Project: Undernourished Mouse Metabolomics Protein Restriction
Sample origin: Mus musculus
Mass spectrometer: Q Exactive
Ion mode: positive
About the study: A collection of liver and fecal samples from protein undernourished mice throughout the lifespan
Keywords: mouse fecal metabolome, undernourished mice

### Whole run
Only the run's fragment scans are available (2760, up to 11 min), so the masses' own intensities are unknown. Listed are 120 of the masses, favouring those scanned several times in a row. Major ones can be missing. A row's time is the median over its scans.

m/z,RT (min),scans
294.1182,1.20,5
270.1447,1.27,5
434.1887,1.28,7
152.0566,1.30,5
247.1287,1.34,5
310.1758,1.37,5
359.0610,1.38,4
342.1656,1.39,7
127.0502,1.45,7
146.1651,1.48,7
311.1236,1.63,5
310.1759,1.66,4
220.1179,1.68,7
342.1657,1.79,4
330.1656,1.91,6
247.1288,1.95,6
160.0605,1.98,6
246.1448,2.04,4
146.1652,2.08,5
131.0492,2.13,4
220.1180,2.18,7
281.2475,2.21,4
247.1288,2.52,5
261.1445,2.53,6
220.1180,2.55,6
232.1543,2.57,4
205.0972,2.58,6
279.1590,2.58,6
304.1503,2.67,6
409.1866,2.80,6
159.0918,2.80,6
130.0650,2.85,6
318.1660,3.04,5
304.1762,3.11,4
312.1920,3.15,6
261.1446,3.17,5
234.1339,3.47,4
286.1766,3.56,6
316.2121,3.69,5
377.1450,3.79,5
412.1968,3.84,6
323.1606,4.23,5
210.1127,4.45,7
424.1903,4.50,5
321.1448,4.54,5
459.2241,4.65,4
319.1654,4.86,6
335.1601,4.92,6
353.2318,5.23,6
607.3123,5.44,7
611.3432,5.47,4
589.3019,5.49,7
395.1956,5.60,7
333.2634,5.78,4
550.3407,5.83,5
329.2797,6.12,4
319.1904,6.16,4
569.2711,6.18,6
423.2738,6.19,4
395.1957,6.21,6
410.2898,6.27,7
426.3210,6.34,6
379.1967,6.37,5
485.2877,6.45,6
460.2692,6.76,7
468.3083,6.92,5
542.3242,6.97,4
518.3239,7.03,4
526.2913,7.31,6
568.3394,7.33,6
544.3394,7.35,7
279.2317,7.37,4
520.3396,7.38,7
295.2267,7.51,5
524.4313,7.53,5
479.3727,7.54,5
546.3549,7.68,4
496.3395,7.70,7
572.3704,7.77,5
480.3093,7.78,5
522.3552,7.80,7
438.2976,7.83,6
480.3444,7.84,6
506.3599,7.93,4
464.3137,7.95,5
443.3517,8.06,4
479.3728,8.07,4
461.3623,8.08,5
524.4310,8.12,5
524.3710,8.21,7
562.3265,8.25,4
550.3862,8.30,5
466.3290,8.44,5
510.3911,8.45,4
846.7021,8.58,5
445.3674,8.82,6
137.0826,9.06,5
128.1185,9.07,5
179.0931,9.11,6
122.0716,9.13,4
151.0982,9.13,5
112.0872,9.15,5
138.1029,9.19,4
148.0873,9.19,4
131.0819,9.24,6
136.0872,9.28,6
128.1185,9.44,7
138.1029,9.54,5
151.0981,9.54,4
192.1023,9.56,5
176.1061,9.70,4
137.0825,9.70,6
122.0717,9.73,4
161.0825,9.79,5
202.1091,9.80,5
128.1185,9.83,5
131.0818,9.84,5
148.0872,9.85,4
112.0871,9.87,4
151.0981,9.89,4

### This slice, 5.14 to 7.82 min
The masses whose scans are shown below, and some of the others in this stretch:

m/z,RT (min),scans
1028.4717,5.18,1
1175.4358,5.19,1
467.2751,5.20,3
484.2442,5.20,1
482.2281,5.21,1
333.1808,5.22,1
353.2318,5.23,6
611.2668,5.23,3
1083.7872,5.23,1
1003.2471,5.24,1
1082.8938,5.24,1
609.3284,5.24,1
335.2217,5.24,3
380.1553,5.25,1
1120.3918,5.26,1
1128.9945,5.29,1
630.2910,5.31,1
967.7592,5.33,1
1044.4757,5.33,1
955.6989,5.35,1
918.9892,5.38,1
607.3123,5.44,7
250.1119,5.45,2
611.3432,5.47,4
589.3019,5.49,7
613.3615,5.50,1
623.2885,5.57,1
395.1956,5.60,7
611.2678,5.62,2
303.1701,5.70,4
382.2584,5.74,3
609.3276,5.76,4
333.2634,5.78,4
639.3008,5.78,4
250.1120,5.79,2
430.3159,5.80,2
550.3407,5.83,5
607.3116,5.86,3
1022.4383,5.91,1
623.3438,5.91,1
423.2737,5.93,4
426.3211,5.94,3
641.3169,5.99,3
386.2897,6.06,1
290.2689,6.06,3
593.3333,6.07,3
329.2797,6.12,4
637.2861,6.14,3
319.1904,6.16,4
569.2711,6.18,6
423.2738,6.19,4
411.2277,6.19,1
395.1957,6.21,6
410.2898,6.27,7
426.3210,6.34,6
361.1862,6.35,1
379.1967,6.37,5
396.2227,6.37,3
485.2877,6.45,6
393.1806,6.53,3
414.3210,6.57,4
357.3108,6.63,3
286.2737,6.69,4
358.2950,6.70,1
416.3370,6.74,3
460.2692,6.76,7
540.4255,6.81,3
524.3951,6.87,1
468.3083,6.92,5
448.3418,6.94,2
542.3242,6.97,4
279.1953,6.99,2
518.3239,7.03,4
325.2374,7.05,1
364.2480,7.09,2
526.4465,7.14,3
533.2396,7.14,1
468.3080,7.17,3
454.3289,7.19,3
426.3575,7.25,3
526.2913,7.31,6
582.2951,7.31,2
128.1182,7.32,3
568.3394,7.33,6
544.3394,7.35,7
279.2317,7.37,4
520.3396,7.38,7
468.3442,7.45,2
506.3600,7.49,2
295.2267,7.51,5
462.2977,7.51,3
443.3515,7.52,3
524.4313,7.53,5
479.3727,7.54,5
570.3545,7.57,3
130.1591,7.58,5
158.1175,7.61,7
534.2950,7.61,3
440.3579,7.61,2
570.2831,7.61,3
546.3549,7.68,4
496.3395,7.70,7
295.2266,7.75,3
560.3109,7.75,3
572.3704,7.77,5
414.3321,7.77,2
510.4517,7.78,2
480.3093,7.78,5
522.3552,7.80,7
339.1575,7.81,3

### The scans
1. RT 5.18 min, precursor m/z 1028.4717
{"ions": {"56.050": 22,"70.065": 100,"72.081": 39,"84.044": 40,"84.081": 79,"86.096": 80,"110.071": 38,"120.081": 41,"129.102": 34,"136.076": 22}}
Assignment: Small ions: 136.076 C8H10NO+, 129.102 C6H13N2O+, 120.081 C8H10N+, 110.071 C5H8N3+, 86.096 C5H12N+, 84.081 C5H10N+, 84.044 C4H6NO+, 72.081 C4H10N+, 70.065 C4H8N+, 56.050 C3H6N+. Often a marker: 136.076 (tyrosine immonium), 120.081 (phenylalanine immonium), 110.071 (histidine immonium); isomers are possible. Formula: undetermined. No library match.

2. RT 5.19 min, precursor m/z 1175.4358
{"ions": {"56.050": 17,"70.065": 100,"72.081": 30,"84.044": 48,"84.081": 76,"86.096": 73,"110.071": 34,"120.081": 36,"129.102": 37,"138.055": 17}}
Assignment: Small ions: 138.055 C7H8NO2+, 129.102 C6H13N2O+, 120.081 C8H10N+, 110.071 C5H8N3+, 86.096 C5H12N+, 84.081 C5H10N+, 84.044 C4H6NO+, 72.081 C4H10N+, 70.065 C4H8N+, 56.050 C3H6N+. Often a marker: 120.081 (phenylalanine immonium), 110.071 (histidine immonium), 86.096 (leucine or isoleucine immonium); isomers are possible. Formula: undetermined. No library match.

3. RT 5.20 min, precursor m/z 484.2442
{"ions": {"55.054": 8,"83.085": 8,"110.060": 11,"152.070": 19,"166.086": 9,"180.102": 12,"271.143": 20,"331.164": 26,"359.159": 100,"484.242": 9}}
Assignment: Ion C26H34N3O6+, likely [M+H]+ of C26H33N3O6; structure open. Estimated probability 0.88. Likely class: Tetrapyrroles and derivatives.
Annotated peaks: 484.242 = C26H34N3O6+ (precursor); 359.159 = C19H23N2O5+ loss of C7H11NO; 331.164 = C18H23N2O4+ loss of C8H11NO2; 271.143 = C16H19N2O2+; 180.102 = C10H14NO2+; 166.086 = C9H12NO2+; 152.070 = C8H10NO2+; 110.060 = C6H8NO+; 83.085 = C6H11+; 55.054 = C4H7+

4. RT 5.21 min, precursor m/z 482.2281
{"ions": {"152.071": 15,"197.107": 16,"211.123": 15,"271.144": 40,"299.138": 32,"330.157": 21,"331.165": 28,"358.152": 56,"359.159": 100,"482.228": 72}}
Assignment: Tentative formulas, best first: C26H32N3O6+ 0.56. The first would be C26H31N3O6 as [M+H]+. Assuming C26H32N3O6+: assigned ions: 359.159 C19H23N2O5+, 331.165 C18H23N2O4+, 299.138 C17H19N2O3+, 271.144 C16H19N2O2+, 211.123 C14H15N2+, 197.107 C13H13N2+, 152.071 C8H10NO2+. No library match.

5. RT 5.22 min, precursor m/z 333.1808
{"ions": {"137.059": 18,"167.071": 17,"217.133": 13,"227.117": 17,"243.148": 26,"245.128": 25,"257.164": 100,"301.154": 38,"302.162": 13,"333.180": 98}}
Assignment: Ion formula probably C18H25N2O4+. Estimated probability 0.54.
Annotated peaks: 333.180 = C18H25N2O4+ (precursor); 302.162 = C17H22N2O3+•; 301.154 = C17H21N2O3+ loss of CH4O; 257.164 = C16H21N2O+ loss of C2H4O3; 245.128 = C14H17N2O2+ loss of C4H8O2; 243.148 = C15H19N2O+ loss of C3H6O3; 227.117 = C14H15N2O+ loss of C4H10O3; 217.133 = C13H17N2O+ loss of C5H8O3; 167.071 = C9H11O3+ loss of C9H14N2O; 137.059 = C8H9O2+ loss of C10H16N2O2

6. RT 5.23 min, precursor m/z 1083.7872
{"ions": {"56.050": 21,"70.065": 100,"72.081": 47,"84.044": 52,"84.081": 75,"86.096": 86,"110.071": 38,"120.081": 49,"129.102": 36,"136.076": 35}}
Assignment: Small ions: 136.076 C8H10NO+, 129.102 C6H13N2O+, 120.081 C8H10N+, 110.071 C5H8N3+, 86.096 C5H12N+, 84.081 C5H10N+, 84.044 C4H6NO+, 72.081 C4H10N+, 70.065 C4H8N+, 56.050 C3H6N+. Often a marker: 136.076 (tyrosine immonium), 120.081 (phenylalanine immonium), 110.071 (histidine immonium); isomers are possible. Formula: undetermined. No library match.

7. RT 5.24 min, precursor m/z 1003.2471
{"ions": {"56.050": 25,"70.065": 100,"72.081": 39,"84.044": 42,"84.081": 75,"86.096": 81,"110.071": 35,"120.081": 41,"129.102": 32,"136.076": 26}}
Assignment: Small ions: 136.076 C8H10NO+, 129.102 C6H13N2O+, 120.081 C8H10N+, 110.071 C5H8N3+, 86.096 C5H12N+, 84.081 C5H10N+, 84.044 C4H6NO+, 72.081 C4H10N+, 70.065 C4H8N+, 56.050 C3H6N+. Often a marker: 136.076 (tyrosine immonium), 120.081 (phenylalanine immonium), 110.071 (histidine immonium); isomers are possible. Formula: undetermined. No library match.

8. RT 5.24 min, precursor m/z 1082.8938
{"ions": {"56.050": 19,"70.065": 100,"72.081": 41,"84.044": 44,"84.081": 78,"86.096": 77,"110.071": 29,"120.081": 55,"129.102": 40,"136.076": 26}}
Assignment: Small ions: 136.076 C8H10NO+, 129.102 C6H13N2O+, 120.081 C8H10N+, 110.071 C5H8N3+, 86.096 C5H12N+, 84.081 C5H10N+, 84.044 C4H6NO+, 72.081 C4H10N+, 70.065 C4H8N+, 56.050 C3H6N+. Often a marker: 136.076 (tyrosine immonium), 120.081 (phenylalanine immonium), 110.071 (histidine immonium); isomers are possible. Formula: undetermined. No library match.

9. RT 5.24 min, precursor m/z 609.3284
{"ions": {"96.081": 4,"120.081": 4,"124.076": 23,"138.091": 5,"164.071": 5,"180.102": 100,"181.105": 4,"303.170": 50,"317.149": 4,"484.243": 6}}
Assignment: Ion C33H45N4O7+, likely [M+H]+ of C33H44N4O7; structure open. Estimated probability 0.86. Likely class: Tetrapyrroles and derivatives.
Annotated peaks: 484.243 = C26H34N3O6+ loss of C7H11NO; 303.170 = C17H23N2O3+; 180.102 = C10H14NO2+; 164.071 = C9H10NO2+; 138.091 = C8H12NO+; 124.076 = C7H10NO+; 120.081 = C8H10N+

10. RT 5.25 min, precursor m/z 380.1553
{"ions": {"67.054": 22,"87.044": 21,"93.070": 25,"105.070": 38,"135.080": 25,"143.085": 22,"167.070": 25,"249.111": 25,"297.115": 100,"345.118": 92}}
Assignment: Mass differences fit H2O + NH3 to 345.118. Small ions: 167.070 C9H11O3+, 143.085 C11H11+, 135.080 C9H11O+, 105.070 C8H9+, 93.070 C7H9+, 87.044 C4H7O2+, 67.054 C5H7+. Formula: undetermined. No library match.

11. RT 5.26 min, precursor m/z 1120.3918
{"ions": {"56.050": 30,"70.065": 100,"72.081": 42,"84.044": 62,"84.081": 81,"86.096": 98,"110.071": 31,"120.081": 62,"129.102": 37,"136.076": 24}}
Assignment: Small ions: 136.076 C8H10NO+, 129.102 C6H13N2O+, 120.081 C8H10N+, 110.071 C5H8N3+, 86.096 C5H12N+, 84.081 C5H10N+, 84.044 C4H6NO+, 72.081 C4H10N+, 70.065 C4H8N+, 56.050 C3H6N+. Often a marker: 136.076 (tyrosine immonium), 120.081 (phenylalanine immonium), 110.071 (histidine immonium); isomers are possible. Formula: undetermined. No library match.

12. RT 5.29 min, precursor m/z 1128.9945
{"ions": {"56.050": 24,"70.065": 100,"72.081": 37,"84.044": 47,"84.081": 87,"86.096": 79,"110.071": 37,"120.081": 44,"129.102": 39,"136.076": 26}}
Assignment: Small ions: 136.076 C8H10NO+, 129.102 C6H13N2O+, 120.081 C8H10N+, 110.071 C5H8N3+, 86.096 C5H12N+, 84.081 C5H10N+, 84.044 C4H6NO+, 72.081 C4H10N+, 70.065 C4H8N+, 56.050 C3H6N+. Often a marker: 136.076 (tyrosine immonium), 120.081 (phenylalanine immonium), 110.071 (histidine immonium); isomers are possible. Formula: undetermined. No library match.

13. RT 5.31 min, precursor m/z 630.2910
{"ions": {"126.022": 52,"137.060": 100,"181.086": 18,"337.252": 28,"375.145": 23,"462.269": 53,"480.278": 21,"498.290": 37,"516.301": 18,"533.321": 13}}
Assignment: Small ions: 137.060 C8H9O2+. Formula: undetermined. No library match.

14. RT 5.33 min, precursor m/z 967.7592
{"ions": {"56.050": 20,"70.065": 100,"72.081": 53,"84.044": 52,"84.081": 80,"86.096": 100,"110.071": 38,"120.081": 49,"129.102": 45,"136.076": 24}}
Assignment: Small ions: 136.076 C8H10NO+, 129.102 C6H13N2O+, 120.081 C8H10N+, 110.071 C5H8N3+, 86.096 C5H12N+, 84.081 C5H10N+, 84.044 C4H6NO+, 72.081 C4H10N+, 70.065 C4H8N+, 56.050 C3H6N+. Often a marker: 136.076 (tyrosine immonium), 120.081 (phenylalanine immonium), 110.071 (histidine immonium); isomers are possible. Formula: undetermined. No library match.

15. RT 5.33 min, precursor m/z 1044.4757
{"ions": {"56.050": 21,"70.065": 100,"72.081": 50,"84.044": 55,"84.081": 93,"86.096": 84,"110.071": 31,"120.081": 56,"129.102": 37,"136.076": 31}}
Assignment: Small ions: 136.076 C8H10NO+, 129.102 C6H13N2O+, 120.081 C8H10N+, 110.071 C5H8N3+, 86.096 C5H12N+, 84.081 C5H10N+, 84.044 C4H6NO+, 72.081 C4H10N+, 70.065 C4H8N+, 56.050 C3H6N+. Often a marker: 136.076 (tyrosine immonium), 120.081 (phenylalanine immonium), 110.071 (histidine immonium); isomers are possible. Formula: undetermined. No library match.

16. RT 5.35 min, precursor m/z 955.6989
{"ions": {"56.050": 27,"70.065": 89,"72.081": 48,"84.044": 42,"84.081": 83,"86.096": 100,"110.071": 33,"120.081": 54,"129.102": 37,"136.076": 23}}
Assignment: Small ions: 136.076 C8H10NO+, 129.102 C6H13N2O+, 120.081 C8H10N+, 110.071 C5H8N3+, 86.096 C5H12N+, 84.081 C5H10N+, 84.044 C4H6NO+, 72.081 C4H10N+, 70.065 C4H8N+, 56.050 C3H6N+. Often a marker: 136.076 (tyrosine immonium), 120.081 (phenylalanine immonium), 110.071 (histidine immonium); isomers are possible. Formula: undetermined. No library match.

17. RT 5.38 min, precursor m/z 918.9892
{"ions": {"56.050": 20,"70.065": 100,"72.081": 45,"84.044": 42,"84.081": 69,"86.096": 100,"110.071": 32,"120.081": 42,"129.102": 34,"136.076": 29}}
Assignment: Small ions: 136.076 C8H10NO+, 129.102 C6H13N2O+, 120.081 C8H10N+, 110.071 C5H8N3+, 86.096 C5H12N+, 84.081 C5H10N+, 84.044 C4H6NO+, 72.081 C4H10N+, 70.065 C4H8N+, 56.050 C3H6N+. Often a marker: 136.076 (tyrosine immonium), 120.081 (phenylalanine immonium), 110.071 (histidine immonium); isomers are possible. Formula: undetermined. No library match.

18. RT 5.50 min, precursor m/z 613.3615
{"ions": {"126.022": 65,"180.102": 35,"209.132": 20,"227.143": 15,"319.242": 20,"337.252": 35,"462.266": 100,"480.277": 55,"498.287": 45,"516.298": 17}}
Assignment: Tentative formulas, best first: C30H53N4O7S+ 0.16. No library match.

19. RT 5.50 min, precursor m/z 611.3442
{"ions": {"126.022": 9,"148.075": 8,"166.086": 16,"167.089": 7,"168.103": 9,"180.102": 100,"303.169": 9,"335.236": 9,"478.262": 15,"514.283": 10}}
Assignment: Ion C33H47N4O7+, likely [M+H]+ of C33H46N4O7; structure open. A better scan would help confirm this. Estimated probability 0.75.
Annotated peaks: 514.283 = C32H38N2O4+•; 478.262 = C32H34N2O2+•; 335.236 = C24H31O+; 303.169 = C17H23N2O3+; 180.102 = C10H14NO2+; 168.103 = C9H14NO2+; 166.086 = C9H12NO2+; 148.075 = C9H10NO+

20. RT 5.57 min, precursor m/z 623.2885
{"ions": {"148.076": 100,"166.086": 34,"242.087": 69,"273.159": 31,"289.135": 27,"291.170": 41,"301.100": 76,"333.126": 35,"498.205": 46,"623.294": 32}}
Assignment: Ion formula probably C33H43N4O6S+. Estimated probability 0.66.
Annotated peaks: 623.294 = C33H43N4O6S+ (precursor); 498.205 = C26H32N3O5S+ loss of C7H11NO; 291.170 = C16H23N2O3+; 273.159 = C16H21N2O2+; 242.087 = C14H14N2S+•; 166.086 = C9H12NO2+; 148.076 = C9H10NO+

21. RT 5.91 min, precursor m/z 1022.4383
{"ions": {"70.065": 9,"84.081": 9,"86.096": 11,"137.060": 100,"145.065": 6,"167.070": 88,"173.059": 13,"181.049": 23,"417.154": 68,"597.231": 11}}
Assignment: Small ions: 137.060 C8H9O2+, 86.096 C5H12N+, 84.081 C5H10N+, 70.065 C4H8N+. Formula: undetermined. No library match.

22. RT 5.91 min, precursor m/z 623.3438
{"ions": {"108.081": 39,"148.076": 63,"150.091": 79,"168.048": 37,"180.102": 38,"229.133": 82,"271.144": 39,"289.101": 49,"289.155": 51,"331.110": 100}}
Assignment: Small ions: 150.091 C9H12NO+, 108.081 C7H10N+. Formula: undetermined. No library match.

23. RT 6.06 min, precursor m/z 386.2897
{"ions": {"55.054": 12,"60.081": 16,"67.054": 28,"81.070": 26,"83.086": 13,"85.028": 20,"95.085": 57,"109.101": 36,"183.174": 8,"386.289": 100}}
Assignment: The ion is C21H40NO5+. Estimated probability 1.00. Likely class: Fatty Acyls.
Annotated peaks: 386.289 = C21H40NO5+ (precursor); 183.174 = C12H23O+; 109.101 = C8H13+; 95.085 = C7H11+; 85.028 = C4H5O2+; 83.086 = C6H11+; 81.070 = C6H9+; 67.054 = C5H7+; 60.081 = C3H10N+; 55.054 = C4H7+

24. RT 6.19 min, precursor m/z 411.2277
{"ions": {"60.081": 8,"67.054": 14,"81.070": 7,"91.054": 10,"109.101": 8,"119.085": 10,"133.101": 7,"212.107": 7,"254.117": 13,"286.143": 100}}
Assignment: Ion formula probably C24H31N2O4+. Estimated probability 0.69.
Annotated peaks: 286.143 = C17H20NO3+ loss of C7H11NO; 254.117 = C16H16NO2+ loss of C8H15NO2; 212.107 = C14H14NO+ loss of C10H17NO3; 133.101 = C10H13+; 119.085 = C9H11+; 109.101 = C8H13+; 91.054 = C7H7+; 81.070 = C6H9+; 67.054 = C5H7+; 60.081 = C3H10N+

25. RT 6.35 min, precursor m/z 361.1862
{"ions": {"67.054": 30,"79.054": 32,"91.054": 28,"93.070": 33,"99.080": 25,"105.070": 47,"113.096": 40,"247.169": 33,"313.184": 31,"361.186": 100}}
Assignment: Tentative formulas, best first: C17H29O8+ 0.86; C18H33O3S2+ 0.14. Assuming C17H29O8+: assigned ions: 247.169 C16H23O2+, 113.096 C7H13O+, 105.070 C8H9+, 99.080 C6H11O+, 93.070 C7H9+, 91.054 C7H7+, 79.054 C6H7+, 67.054 C5H7+. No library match.

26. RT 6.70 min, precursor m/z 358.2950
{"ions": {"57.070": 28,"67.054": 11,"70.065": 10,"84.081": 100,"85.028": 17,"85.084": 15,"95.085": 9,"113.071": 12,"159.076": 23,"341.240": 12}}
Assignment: The ion is C20H40NO4+. A better scan would help confirm this. Estimated probability 0.95.
Annotated peaks: 95.085 = C7H11+; 85.028 = C4H5O2+; 84.081 = C5H10N+; 70.065 = C4H8N+; 67.054 = C5H7+; 57.070 = C4H9+

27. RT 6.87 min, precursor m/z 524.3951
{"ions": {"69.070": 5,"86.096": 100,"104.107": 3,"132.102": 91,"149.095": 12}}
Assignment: Tentative formulas, best first: C30H54NO6+ 0.88. Assuming C30H54NO6+: fragments: 149.095 C10H13O+, 132.102 C6H14NO2+, 86.096 C5H12N+, 69.070 C5H9+. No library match.

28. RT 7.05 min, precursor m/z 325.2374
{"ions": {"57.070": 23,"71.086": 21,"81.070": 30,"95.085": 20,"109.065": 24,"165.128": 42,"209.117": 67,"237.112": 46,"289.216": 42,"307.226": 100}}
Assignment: Ion C19H33O4+, likely [M+H]+ of C19H32O4; structure open. Estimated probability 0.76.
Annotated peaks: 307.226 = C19H31O3+ loss of H2O; 289.216 = C19H29O2+ loss of 2 H2O; 209.117 = C12H17O3+ loss of C7H16O; 165.128 = C11H17O+ loss of C8H16O3; 109.065 = C7H9O+; 95.085 = C7H11+; 81.070 = C6H9+; 71.086 = C5H11+; 57.070 = C4H9+

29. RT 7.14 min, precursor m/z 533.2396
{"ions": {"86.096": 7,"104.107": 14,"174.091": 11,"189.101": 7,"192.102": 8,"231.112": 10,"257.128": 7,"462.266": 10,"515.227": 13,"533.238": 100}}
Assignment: Small ions: 104.107 C5H14NO+, 86.096 C5H12N+. Often a marker: 104.107 (choline), 86.096 (leucine or isoleucine immonium); isomers are possible. Formula: undetermined. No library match.

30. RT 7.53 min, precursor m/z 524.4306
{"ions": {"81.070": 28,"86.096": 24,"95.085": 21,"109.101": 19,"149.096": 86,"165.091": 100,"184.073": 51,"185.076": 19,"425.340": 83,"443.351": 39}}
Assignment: Level 4: C31H58NO5+.
Annotated peaks: 443.351 = C29H47O3+; 425.340 = C29H45O2+; 165.091 = C10H13O2+; 149.096 = C10H13O+; 109.101 = C8H13+; 95.085 = C7H11+; 81.070 = C6H9+

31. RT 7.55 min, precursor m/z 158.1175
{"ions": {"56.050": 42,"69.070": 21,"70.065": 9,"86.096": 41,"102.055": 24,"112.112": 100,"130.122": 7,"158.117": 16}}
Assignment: Ion C8H16NO2+, likely [M+H]+ of C8H15NO2; structure open. Estimated probability 0.87.
Candidates for C8H15NO2 [M+H]+, with the chance of each: 0.13 2-(ethenylamino)-4-methylpentanoic acid, C=CNC(CC(C)C)C(=O)O; 0.04 2-methyl-4-(2-methylpropyl)-1,3-oxazolidin-5-one, CC(C)CC1NC(C)OC1=O; 0.83 not listed
Annotated peaks: 158.117 = C8H16NO2+ (precursor); 130.122 = C7H16NO+ loss of CO; 112.112 = C7H14N+ loss of CH2O2; 102.055 = C4H8NO2+ loss of C4H8; 86.096 = C5H12N+ loss of C3H4O2; 70.065 = C4H8N+ loss of C4H8O2; 69.070 = C5H9+ loss of C3H7NO2; 56.050 = C3H6N+ loss of C5H10O2

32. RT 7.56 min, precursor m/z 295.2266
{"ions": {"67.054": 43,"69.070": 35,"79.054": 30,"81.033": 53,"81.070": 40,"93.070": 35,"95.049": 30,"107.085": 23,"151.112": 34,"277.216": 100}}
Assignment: The ion is C18H31O3+. Estimated probability 1.00.
Annotated peaks: 277.216 = C18H29O2+ loss of H2O; 151.112 = C10H15O+ loss of C8H16O2; 107.085 = C8H11+ loss of C10H20O3; 95.049 = C6H7O+; 93.070 = C7H9+; 81.070 = C6H9+; 81.033 = C5H5O+; 79.054 = C6H7+; 69.070 = C5H9+; 67.054 = C5H7+

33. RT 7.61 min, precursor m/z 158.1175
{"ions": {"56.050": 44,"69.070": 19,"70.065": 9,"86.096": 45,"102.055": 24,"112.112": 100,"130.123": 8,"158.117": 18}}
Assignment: Ion C8H16NO2+, likely [M+H]+ of C8H15NO2; structure open. Estimated probability 0.87.
Candidates for C8H15NO2 [M+H]+, with the chance of each: 0.13 2-(ethenylamino)-4-methylpentanoic acid, C=CNC(CC(C)C)C(=O)O; 0.04 2-methyl-4-(2-methylpropyl)-1,3-oxazolidin-5-one, CC(C)CC1NC(C)OC1=O; 0.83 not listed
Annotated peaks: 158.117 = C8H16NO2+ (precursor); 130.123 = C7H16NO+ loss of CO; 112.112 = C7H14N+ loss of CH2O2; 102.055 = C4H8NO2+ loss of C4H8; 86.096 = C5H12N+ loss of C3H4O2; 70.065 = C4H8N+ loss of C4H8O2; 69.070 = C5H9+ loss of C3H7NO2; 56.050 = C3H6N+ loss of C5H10O2

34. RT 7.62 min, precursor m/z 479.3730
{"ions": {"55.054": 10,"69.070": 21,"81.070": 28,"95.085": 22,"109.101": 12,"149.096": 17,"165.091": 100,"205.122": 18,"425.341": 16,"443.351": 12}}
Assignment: The ion is C29H51O5+. Estimated probability 1.00. Likely class: Prenol lipids.
Annotated peaks: 443.351 = C29H47O3+ loss of 2 H2O; 425.341 = C29H45O2+ loss of 3 H2O; 205.122 = C13H17O2+; 165.091 = C10H13O2+; 149.096 = C10H13O+; 109.101 = C8H13+; 95.085 = C7H11+; 81.070 = C6H9+; 69.070 = C5H9+; 55.054 = C4H7+

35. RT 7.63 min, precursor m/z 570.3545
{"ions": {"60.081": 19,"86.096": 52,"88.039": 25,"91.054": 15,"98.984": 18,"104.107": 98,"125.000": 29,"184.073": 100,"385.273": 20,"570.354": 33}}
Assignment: lysophosphatidylcholine; LPC 22:5; C30H52NO7P; [M+H]+.
Annotated peaks: 570.354 = C30H53NO7P+ (precursor); 385.273 = C25H37O3+; 184.073 = C5H15NO4P+; 125.000 = C2H6O4P+; 104.107 = C5H14NO+; 98.984 = H4O4P+; 91.054 = C7H7+; 88.039 = C3H6NO2+; 86.096 = C5H12N+; 60.081 = C3H10N+

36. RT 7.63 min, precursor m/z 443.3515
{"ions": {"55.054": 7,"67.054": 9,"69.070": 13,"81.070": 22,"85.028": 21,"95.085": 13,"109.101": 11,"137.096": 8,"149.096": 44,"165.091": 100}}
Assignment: The ion is C29H47O3+. Estimated probability 0.99. Likely class: Prenol lipids.
Annotated peaks: 165.091 = C10H13O2+; 149.096 = C10H13O+; 137.096 = C9H13O+; 109.101 = C8H13+; 95.085 = C7H11+; 85.028 = C4H5O2+; 81.070 = C6H9+; 69.070 = C5H9+; 67.054 = C5H7+; 55.054 = C4H7+

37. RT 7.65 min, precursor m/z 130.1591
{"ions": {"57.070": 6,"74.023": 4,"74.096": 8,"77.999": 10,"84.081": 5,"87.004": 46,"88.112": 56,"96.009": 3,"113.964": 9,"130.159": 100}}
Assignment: The ion is C8H20N+. Estimated probability 1.00. Likely class: Organonitrogen compounds.
Annotated peaks: 130.159 = C8H20N+ (precursor); 88.112 = C5H14N+ loss of C3H6; 74.096 = C4H12N+ loss of C4H8; 57.070 = C4H9+ loss of C4H11N

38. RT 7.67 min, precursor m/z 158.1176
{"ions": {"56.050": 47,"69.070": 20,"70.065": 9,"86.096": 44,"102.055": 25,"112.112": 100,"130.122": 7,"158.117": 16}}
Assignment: Ion C8H16NO2+, likely [M+H]+ of C8H15NO2; structure open. Estimated probability 0.87. Likely class: Carboxylic acids and derivatives.
Candidates for C8H15NO2 [M+H]+, with the chance of each: 0.13 2-(ethenylamino)-4-methylpentanoic acid, C=CNC(CC(C)C)C(=O)O; 0.04 2-methyl-4-(2-methylpropyl)-1,3-oxazolidin-5-one, CC(C)CC1NC(C)OC1=O; 0.83 not listed
Annotated peaks: 158.117 = C8H16NO2+ (precursor); 130.122 = C7H16NO+ loss of CO; 112.112 = C7H14N+ loss of CH2O2; 102.055 = C4H8NO2+ loss of C4H8; 86.096 = C5H12N+ loss of C3H4O2; 70.065 = C4H8N+ loss of C4H8O2; 69.070 = C5H9+ loss of C3H7NO2; 56.050 = C3H6N+ loss of C5H10O2

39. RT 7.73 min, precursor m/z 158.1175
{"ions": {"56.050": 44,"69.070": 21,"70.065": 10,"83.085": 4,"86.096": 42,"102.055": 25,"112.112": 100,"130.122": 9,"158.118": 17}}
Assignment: Ion C8H16NO2+, likely [M+H]+ of C8H15NO2; structure open. Estimated probability 0.87.
Candidates for C8H15NO2 [M+H]+, with the chance of each: 0.13 2-(ethenylamino)-4-methylpentanoic acid, C=CNC(CC(C)C)C(=O)O; 0.04 2-methyl-4-(2-methylpropyl)-1,3-oxazolidin-5-one, CC(C)CC1NC(C)OC1=O; 0.83 not listed
Annotated peaks: 158.118 = C8H16NO2+ (precursor); 130.122 = C7H16NO+ loss of CO; 112.112 = C7H14N+ loss of CH2O2; 102.055 = C4H8NO2+ loss of C4H8; 86.096 = C5H12N+ loss of C3H4O2; 70.065 = C4H8N+ loss of C4H8O2; 69.070 = C5H9+ loss of C3H7NO2; 56.050 = C3H6N+ loss of C5H10O2

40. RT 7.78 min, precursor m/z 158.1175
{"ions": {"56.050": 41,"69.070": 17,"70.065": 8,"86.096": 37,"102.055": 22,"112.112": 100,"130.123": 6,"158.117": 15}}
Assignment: Ion C8H16NO2+, likely [M+H]+ of C8H15NO2; structure open. Estimated probability 0.87. Likely class: Carboxylic acids and derivatives.
Candidates for C8H15NO2 [M+H]+, with the chance of each: 0.13 2-(ethenylamino)-4-methylpentanoic acid, C=CNC(CC(C)C)C(=O)O; 0.04 2-methyl-4-(2-methylpropyl)-1,3-oxazolidin-5-one, CC(C)CC1NC(C)OC1=O; 0.83 not listed
Annotated peaks: 158.117 = C8H16NO2+ (precursor); 130.123 = C7H16NO+ loss of CO; 112.112 = C7H14N+ loss of CH2O2; 102.055 = C4H8NO2+ loss of C4H8; 86.096 = C5H12N+ loss of C3H4O2; 70.065 = C4H8N+ loss of C4H8O2; 69.070 = C5H9+ loss of C3H7NO2; 56.050 = C3H6N+ loss of C5H10O2

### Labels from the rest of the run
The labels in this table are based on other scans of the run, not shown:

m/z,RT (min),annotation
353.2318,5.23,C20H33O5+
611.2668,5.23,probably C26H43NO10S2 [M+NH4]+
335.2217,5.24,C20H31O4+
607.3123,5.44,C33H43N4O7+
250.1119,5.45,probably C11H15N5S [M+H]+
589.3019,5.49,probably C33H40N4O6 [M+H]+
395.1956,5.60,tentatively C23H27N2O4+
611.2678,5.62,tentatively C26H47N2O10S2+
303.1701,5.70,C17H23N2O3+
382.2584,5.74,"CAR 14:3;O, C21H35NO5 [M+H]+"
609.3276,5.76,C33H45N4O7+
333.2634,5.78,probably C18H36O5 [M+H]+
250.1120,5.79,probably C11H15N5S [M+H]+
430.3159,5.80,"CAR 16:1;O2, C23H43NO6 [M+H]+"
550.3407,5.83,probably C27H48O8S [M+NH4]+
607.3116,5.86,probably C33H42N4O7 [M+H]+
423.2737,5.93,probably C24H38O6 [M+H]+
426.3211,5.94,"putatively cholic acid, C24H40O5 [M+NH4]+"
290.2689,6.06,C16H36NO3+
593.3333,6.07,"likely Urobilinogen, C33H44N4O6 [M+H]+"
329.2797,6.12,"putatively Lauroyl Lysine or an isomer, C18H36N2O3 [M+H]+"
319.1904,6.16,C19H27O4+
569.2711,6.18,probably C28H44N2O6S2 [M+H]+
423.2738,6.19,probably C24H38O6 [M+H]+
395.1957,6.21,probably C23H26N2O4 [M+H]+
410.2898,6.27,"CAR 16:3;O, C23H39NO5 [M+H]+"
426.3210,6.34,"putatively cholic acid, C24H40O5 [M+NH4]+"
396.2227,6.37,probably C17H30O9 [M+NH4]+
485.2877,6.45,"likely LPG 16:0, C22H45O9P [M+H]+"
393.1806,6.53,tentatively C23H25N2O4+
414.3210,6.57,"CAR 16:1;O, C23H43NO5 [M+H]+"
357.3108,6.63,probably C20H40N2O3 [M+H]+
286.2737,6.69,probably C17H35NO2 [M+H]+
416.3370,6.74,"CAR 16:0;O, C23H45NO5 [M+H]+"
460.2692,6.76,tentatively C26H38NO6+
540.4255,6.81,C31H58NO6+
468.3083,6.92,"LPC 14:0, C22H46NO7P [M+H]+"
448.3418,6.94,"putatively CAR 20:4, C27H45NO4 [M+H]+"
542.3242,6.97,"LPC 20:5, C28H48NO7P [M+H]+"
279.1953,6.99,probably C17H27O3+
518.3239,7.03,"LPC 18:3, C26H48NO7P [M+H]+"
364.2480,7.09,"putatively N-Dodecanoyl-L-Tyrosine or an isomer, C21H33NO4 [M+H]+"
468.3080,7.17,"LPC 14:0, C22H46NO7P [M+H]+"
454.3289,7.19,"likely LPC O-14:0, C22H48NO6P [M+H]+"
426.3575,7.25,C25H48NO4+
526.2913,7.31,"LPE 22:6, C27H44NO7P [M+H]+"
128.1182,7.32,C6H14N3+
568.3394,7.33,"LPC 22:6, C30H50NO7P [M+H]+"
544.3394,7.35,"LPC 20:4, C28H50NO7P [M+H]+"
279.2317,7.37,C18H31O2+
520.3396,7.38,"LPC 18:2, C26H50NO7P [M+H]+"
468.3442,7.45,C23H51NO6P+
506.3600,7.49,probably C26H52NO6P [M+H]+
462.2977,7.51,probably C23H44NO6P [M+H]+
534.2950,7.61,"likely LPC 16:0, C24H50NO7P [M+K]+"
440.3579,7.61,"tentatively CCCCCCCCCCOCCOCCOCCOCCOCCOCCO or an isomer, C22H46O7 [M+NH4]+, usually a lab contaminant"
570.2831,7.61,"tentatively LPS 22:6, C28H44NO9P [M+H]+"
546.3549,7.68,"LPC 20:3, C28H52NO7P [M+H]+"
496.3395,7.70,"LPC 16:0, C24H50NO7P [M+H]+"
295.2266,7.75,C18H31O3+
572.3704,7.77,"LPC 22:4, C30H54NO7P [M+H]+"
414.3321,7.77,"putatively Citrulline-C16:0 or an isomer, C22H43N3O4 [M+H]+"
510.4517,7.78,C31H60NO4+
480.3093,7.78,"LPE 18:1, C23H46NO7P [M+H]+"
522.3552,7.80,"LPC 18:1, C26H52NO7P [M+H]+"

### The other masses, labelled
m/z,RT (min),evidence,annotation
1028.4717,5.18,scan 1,unknown
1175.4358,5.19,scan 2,unknown
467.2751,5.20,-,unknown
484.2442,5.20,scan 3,probably C26H33N3O6 [M+H]+
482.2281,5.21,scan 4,unknown
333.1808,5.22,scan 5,tentatively C18H25N2O4+
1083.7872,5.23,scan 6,unknown
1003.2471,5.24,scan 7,unknown
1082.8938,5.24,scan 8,unknown
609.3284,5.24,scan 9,probably C33H44N4O7 [M+H]+
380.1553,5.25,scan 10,unknown
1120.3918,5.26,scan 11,unknown
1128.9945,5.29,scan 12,unknown
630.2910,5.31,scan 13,unknown
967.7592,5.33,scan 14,unknown
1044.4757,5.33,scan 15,unknown
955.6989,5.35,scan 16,unknown
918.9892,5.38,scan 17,unknown
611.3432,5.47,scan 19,probably C33H46N4O7 [M+H]+
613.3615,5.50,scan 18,unknown
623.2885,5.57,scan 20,tentatively C33H43N4O6S+
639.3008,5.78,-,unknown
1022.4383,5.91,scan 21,unknown
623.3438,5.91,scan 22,unknown
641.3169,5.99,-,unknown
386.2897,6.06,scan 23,C21H40NO5+
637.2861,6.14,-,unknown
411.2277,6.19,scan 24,tentatively C24H31N2O4+
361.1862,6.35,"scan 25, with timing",probably [M+H-H2O]+ of the molecule that gives 396.2227 (C17H30O9)
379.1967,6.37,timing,probably [M+H]+ of the molecule that gives 396.2227 (C17H30O9)
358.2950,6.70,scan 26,probably C20H40NO4+
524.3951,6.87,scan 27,unknown
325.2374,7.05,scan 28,probably C19H32O4 [M+H]+
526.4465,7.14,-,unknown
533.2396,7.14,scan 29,unknown
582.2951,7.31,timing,probably [M+K]+ of the molecule that gives 544.3394 (LPC 20:4)
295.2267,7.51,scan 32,C18H31O3+
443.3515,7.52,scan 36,C29H47O3+
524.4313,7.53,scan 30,C31H58NO5+
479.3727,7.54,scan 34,C29H51O5+
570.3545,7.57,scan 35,"LPC 22:5, C30H52NO7P [M+H]+"
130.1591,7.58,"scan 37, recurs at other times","C8H20N+ (perhaps background, or a peak's tail)"
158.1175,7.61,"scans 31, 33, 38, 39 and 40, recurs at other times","probably C8H15NO2 [M+H]+ (perhaps background, or a peak's tail)"
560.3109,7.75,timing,probably [M+K]+ of the molecule that gives 522.3552 (LPC 18:1)
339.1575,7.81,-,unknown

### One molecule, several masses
- At 6.37 min, 3 masses probably come from one molecule, C17H30O9: 396.2227 [M+NH4]+, 379.1967 [M+H]+ and 361.1862 [M+H-H2O]+.
- At 7.35 min, 2 masses probably come from one molecule, LPC 20:4 (C28H50NO7P): 544.3394 [M+H]+ and 582.2951 [M+K]+.
- At 7.80 min, 2 masses probably come from one molecule, LPC 18:1 (C26H52NO7P): 522.3552 [M+H]+ and 560.3109 [M+K]+.